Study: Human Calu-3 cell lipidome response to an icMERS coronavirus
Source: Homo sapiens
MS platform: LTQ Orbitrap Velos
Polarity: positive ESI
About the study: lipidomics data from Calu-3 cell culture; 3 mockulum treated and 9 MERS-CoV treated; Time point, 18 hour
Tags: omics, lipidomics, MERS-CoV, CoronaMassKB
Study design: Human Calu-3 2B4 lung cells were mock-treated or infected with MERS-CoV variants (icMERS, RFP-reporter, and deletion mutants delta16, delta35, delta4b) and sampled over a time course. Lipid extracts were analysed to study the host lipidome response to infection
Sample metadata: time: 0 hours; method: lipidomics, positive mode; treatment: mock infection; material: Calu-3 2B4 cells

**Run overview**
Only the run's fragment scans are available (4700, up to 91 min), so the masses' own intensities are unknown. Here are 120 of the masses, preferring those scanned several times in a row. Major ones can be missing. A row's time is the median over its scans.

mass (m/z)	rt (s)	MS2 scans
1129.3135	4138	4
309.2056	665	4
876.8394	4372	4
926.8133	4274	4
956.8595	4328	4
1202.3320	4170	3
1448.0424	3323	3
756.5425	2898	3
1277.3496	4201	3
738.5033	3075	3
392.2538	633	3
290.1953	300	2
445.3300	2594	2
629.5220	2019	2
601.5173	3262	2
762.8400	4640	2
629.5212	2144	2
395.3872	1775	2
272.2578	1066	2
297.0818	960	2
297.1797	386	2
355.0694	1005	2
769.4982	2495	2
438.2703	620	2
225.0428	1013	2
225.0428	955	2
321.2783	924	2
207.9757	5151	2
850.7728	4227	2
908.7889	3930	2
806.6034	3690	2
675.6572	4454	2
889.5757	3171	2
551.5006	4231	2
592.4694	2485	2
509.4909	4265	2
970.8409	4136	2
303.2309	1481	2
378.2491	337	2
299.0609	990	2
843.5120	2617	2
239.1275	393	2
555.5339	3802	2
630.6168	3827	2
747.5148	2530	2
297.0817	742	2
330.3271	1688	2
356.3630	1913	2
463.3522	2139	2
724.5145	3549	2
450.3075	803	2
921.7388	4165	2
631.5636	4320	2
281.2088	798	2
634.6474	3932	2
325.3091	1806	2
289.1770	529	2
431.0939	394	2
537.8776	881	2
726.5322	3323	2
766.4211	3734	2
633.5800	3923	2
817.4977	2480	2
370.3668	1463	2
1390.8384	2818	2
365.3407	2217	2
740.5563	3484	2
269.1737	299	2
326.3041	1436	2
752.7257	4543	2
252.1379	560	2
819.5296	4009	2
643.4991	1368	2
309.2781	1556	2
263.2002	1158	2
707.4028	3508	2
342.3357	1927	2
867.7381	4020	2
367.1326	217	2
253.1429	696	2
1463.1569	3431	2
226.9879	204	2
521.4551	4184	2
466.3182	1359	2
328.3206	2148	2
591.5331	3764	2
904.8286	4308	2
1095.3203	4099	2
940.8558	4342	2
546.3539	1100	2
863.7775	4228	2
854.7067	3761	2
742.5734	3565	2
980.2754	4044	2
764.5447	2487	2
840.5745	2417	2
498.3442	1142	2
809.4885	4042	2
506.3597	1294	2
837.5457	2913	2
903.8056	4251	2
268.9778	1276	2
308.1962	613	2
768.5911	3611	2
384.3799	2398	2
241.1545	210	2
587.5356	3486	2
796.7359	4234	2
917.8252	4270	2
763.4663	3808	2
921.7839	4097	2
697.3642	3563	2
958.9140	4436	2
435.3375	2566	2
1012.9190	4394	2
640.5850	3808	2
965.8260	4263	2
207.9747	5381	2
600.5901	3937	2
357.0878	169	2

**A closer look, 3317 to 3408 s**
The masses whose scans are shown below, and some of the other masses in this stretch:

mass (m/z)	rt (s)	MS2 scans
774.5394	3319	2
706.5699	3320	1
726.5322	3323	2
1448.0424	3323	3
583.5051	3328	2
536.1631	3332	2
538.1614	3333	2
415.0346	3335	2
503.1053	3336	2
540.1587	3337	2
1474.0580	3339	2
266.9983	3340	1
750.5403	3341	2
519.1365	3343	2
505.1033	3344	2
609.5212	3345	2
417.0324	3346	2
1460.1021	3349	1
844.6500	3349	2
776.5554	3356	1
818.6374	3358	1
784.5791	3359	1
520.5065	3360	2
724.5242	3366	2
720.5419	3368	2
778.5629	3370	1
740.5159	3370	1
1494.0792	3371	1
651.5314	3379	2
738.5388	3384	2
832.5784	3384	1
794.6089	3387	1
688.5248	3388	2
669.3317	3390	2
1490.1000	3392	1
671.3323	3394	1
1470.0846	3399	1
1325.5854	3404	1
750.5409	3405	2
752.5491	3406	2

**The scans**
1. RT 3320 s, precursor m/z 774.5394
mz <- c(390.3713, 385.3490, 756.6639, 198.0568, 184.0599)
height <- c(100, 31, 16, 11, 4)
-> Tentative composition C45H77NO7P+. This scan alone may not settle the call.

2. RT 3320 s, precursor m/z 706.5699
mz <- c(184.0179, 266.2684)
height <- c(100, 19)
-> Tentative composition C39H81NO7P+. This scan alone may not settle the call. Much of the strong signal is not assigned to this ion.

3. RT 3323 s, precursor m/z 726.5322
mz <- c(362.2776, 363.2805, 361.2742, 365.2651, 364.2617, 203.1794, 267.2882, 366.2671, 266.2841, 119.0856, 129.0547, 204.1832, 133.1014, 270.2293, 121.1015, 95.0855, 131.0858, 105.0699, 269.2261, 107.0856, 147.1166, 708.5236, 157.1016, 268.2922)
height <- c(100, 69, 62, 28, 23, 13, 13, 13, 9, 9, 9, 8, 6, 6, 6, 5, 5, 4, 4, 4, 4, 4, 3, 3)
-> Tentative composition C41H75NO7P+. The selected precursor is its M+2 isotope peak.

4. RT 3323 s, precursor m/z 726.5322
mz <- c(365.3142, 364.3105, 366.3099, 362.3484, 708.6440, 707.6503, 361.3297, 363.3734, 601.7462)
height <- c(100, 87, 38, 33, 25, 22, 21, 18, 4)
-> Tentative composition C41H75NO7P+. The selected precursor is its M+2 isotope peak.

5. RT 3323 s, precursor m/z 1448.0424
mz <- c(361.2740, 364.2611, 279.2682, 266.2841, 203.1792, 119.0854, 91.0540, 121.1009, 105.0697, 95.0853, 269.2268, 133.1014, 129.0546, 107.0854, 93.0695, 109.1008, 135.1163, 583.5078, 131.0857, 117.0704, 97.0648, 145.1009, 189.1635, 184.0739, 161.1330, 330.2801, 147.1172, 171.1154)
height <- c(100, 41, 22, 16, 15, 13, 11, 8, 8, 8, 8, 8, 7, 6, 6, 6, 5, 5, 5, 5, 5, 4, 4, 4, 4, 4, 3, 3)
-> Tentatively the lipid PE O-36:5 (C41H74NO7P, [2M+H]+). This ion alone may not settle the call.
Peak formulas, by exact mass: 91.0540: C7H7+; 93.0695: C7H9+; 95.0853: C7H11+; 97.0648: C6H9O+; 105.0697: C8H9+; 107.0854: C8H11+; 109.1008: C8H13+; 117.0704: C9H9+; 119.0854: C9H11+; 121.1009: C9H13+; 129.0546: C6H9O3+; 131.0857: C10H11+; 133.1014: C10H13+; 135.1163: C10H15+; 145.1009: C11H13+; 161.1330: C12H17+; 184.0739: C5H15NO4P+; 189.1635: C14H21+; 203.1792: C15H23+; 266.2841: C18H36N+; 279.2682: C19H35O+; 330.2801: C22H36NO+; 361.2740: C23H37O3+; 364.2611: C18H39NO4P+

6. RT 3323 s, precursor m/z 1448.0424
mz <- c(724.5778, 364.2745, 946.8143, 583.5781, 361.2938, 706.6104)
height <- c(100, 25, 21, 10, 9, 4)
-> Tentative composition C82H149N2O14P2+. This ion alone may not settle the call. Much of the strong signal is not assigned to this ion.

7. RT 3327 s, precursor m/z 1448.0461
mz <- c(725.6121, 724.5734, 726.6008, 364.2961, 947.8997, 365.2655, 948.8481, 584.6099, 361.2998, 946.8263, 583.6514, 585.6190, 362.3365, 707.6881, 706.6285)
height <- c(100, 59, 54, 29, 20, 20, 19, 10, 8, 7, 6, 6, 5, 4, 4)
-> Tentative composition C82H149N2O14P2+. This ion alone may not settle the call. Much of the strong signal is not assigned to this ion.

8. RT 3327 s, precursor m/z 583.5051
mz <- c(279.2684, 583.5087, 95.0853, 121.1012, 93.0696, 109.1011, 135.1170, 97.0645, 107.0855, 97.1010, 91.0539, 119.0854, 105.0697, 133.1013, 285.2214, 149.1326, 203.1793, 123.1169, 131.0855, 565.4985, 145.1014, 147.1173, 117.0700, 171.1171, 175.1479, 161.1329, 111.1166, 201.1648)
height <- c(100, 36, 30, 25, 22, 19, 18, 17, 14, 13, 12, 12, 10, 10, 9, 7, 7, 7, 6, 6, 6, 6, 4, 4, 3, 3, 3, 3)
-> Tentative composition C39H67O3+.
Peak formulas, by exact mass: 91.0539: C7H7+; 93.0696: C7H9+; 95.0853: C7H11+; 97.0645: C6H9O+; 97.1010: C7H13+; 105.0697: C8H9+; 107.0855: C8H11+; 109.1011: C8H13+; 117.0700: C9H9+; 119.0854: C9H11+; 121.1012: C9H13+; 123.1169: C9H15+; 131.0855: C10H11+; 133.1013: C10H13+; 135.1170: C10H15+; 145.1014: C11H13+; 147.1173: C11H15+; 149.1326: C11H17+; 203.1793: C15H23+; 279.2684: C19H35O+; 285.2214: C20H29O+; 565.4985: C39H65O2+ loss of H2O; 583.5087: C39H67O3+ (precursor)

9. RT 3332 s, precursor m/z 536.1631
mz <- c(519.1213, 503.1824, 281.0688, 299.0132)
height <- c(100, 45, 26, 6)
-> Reads as siloxane background ion. This scan alone may not settle the call.

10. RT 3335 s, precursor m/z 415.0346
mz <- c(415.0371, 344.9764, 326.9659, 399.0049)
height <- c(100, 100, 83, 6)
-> Reads as inorganic or metal-containing ion.

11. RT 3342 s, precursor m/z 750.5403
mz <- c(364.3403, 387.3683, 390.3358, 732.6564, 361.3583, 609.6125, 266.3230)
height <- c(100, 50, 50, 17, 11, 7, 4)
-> Composition C43H77NO7P+; not identified further. This scan alone may not settle the call. Much of the strong signal is not assigned to this ion.

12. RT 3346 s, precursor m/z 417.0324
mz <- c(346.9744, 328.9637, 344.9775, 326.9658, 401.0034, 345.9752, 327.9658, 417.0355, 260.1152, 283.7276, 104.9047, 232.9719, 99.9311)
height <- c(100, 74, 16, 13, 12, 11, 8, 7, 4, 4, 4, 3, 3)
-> Reads as inorganic or metal-containing ion.

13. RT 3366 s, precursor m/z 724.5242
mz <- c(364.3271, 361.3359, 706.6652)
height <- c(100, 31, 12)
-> Likely the lipid PE 36:3 (C41H76NO8P, [M+H-H2O]+). This scan alone may not settle the call.
Peak formulas, by exact mass: 361.3359: C24H43NO+•

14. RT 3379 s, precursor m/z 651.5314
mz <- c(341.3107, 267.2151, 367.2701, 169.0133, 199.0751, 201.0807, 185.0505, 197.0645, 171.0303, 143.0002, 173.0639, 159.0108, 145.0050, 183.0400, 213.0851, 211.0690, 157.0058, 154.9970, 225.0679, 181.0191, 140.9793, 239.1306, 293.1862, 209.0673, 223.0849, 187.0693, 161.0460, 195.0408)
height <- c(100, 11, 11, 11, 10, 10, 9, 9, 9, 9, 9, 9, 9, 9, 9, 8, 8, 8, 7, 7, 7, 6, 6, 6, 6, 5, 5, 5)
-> Composition C43H71O4+; not identified further. This scan alone may not settle the call. Much of the strong signal is not assigned to this ion.

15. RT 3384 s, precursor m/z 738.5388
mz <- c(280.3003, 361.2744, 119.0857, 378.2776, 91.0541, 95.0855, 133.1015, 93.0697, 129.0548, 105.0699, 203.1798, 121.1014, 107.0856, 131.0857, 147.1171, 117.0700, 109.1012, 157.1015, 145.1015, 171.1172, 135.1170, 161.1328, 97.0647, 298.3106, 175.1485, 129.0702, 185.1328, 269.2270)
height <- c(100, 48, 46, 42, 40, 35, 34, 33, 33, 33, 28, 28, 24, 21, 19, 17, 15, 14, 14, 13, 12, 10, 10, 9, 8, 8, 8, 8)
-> Composition C42H77NO7P+; not identified further. Likely class: Glycerophospholipids.
Peak formulas, by exact mass: 91.0541: C7H7+; 93.0697: C7H9+; 95.0855: C7H11+; 97.0647: C6H9O+; 105.0699: C8H9+; 107.0856: C8H11+; 109.1012: C8H13+; 117.0700: C9H9+; 119.0857: C9H11+; 121.1014: C9H13+; 129.0548: C6H9O3+; 129.0702: C10H9+; 131.0857: C10H11+; 133.1015: C10H13+; 135.1170: C10H15+; 145.1015: C11H13+; 147.1171: C11H15+; 157.1015: C12H13+; 161.1328: C12H17+; 171.1172: C13H15+; 175.1485: C13H19+; 185.1328: C14H17+; 203.1798: C15H23+; 269.2270: C20H29+; 280.3003: C19H38N+; 298.3106: C19H40NO+; 361.2744: C23H37O3+; 378.2776: C19H41NO4P+

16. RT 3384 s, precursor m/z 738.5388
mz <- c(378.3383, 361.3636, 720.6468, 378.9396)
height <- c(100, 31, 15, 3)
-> Composition C42H77NO7P+; not identified further. Likely class: Glycerophospholipids. This scan alone may not settle the call.
Peak formulas, by exact mass: 378.3383: C24H44NO2+

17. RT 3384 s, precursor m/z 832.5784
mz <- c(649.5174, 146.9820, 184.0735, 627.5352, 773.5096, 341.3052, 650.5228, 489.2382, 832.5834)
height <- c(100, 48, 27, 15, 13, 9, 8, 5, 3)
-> Ion C46H84NNaO8P+, likely [M+Na]+ of C46H84NO8P; structure open. Likely class: Glycerophospholipids.
Peak formulas, by exact mass: 146.9820: C2H5NaO4P+; 341.3052: C21H41O3+; 489.2382: C25H39NaO6P+; 773.5096: C43H75NaO8P+ loss of C3H9N; 832.5834: C46H84NNaO8P+ (precursor)

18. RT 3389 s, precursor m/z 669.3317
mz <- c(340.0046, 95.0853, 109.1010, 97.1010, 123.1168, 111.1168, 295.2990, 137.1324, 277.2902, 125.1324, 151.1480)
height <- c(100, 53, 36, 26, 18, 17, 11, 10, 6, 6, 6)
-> Low-mass fragments fit 151.1480 C11H19+, 137.1324 C10H17+, 125.1324 C9H17+, 123.1168 C9H15+, 111.1168 C8H15+, 109.1010 C8H13+, 97.1010 C7H13+, 95.0853 C7H11+.

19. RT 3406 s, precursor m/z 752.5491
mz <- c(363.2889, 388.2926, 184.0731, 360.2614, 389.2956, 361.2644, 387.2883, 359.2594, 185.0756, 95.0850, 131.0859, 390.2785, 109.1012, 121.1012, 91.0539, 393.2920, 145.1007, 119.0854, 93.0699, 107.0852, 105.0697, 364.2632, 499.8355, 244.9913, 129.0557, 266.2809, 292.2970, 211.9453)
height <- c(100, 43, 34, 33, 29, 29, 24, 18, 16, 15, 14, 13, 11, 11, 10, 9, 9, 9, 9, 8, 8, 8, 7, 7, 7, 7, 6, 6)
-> Low-mass fragments fit 145.1007 C11H13+, 131.0859 C10H11+, 121.1012 C9H13+, 119.0854 C9H11+, 109.1012 C8H13+, 107.0852 C8H11+, 105.0697 C8H9+, 95.0850 C7H11+, 93.0699 C7H9+, 91.0539 C7H7+.

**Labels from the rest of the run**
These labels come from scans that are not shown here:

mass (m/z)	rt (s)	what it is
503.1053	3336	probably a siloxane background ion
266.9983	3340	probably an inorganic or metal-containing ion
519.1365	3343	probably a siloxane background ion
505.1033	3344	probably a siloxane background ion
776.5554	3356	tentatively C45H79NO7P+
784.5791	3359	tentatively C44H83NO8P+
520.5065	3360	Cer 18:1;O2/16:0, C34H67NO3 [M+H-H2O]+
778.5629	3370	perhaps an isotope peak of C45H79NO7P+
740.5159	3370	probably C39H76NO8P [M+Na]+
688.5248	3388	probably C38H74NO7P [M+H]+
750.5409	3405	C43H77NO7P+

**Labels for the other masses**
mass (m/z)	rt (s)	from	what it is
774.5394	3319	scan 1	tentatively C45H77NO7P+
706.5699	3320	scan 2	tentatively C39H81NO7P+ (the spectrum may be mixed)
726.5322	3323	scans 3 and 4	perhaps an isotope peak of C41H75NO7P+
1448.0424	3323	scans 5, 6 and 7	tentatively PE O-36:5, C41H74NO7P [2M+H]+
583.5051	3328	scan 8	tentatively C39H67O3+
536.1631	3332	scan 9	probably a siloxane background ion
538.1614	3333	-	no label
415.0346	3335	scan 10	probably an inorganic or metal-containing ion
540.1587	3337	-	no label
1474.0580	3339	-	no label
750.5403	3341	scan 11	probably C43H77NO7P+ (the spectrum may be mixed)
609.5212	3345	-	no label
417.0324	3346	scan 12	probably an inorganic or metal-containing ion
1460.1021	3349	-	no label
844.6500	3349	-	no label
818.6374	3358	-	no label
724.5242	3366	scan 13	likely PE 36:3, C41H76NO8P [M+H-H2O]+
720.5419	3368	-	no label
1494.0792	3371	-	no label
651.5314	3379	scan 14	probably C43H71O4+ (the spectrum may be mixed)
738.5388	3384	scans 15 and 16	C42H77NO7P+
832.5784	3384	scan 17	probably C46H84NO8P [M+Na]+
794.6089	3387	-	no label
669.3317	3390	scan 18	no label
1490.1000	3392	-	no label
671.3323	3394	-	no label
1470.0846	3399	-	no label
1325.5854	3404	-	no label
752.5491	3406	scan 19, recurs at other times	no label (perhaps background, or a peak's tail)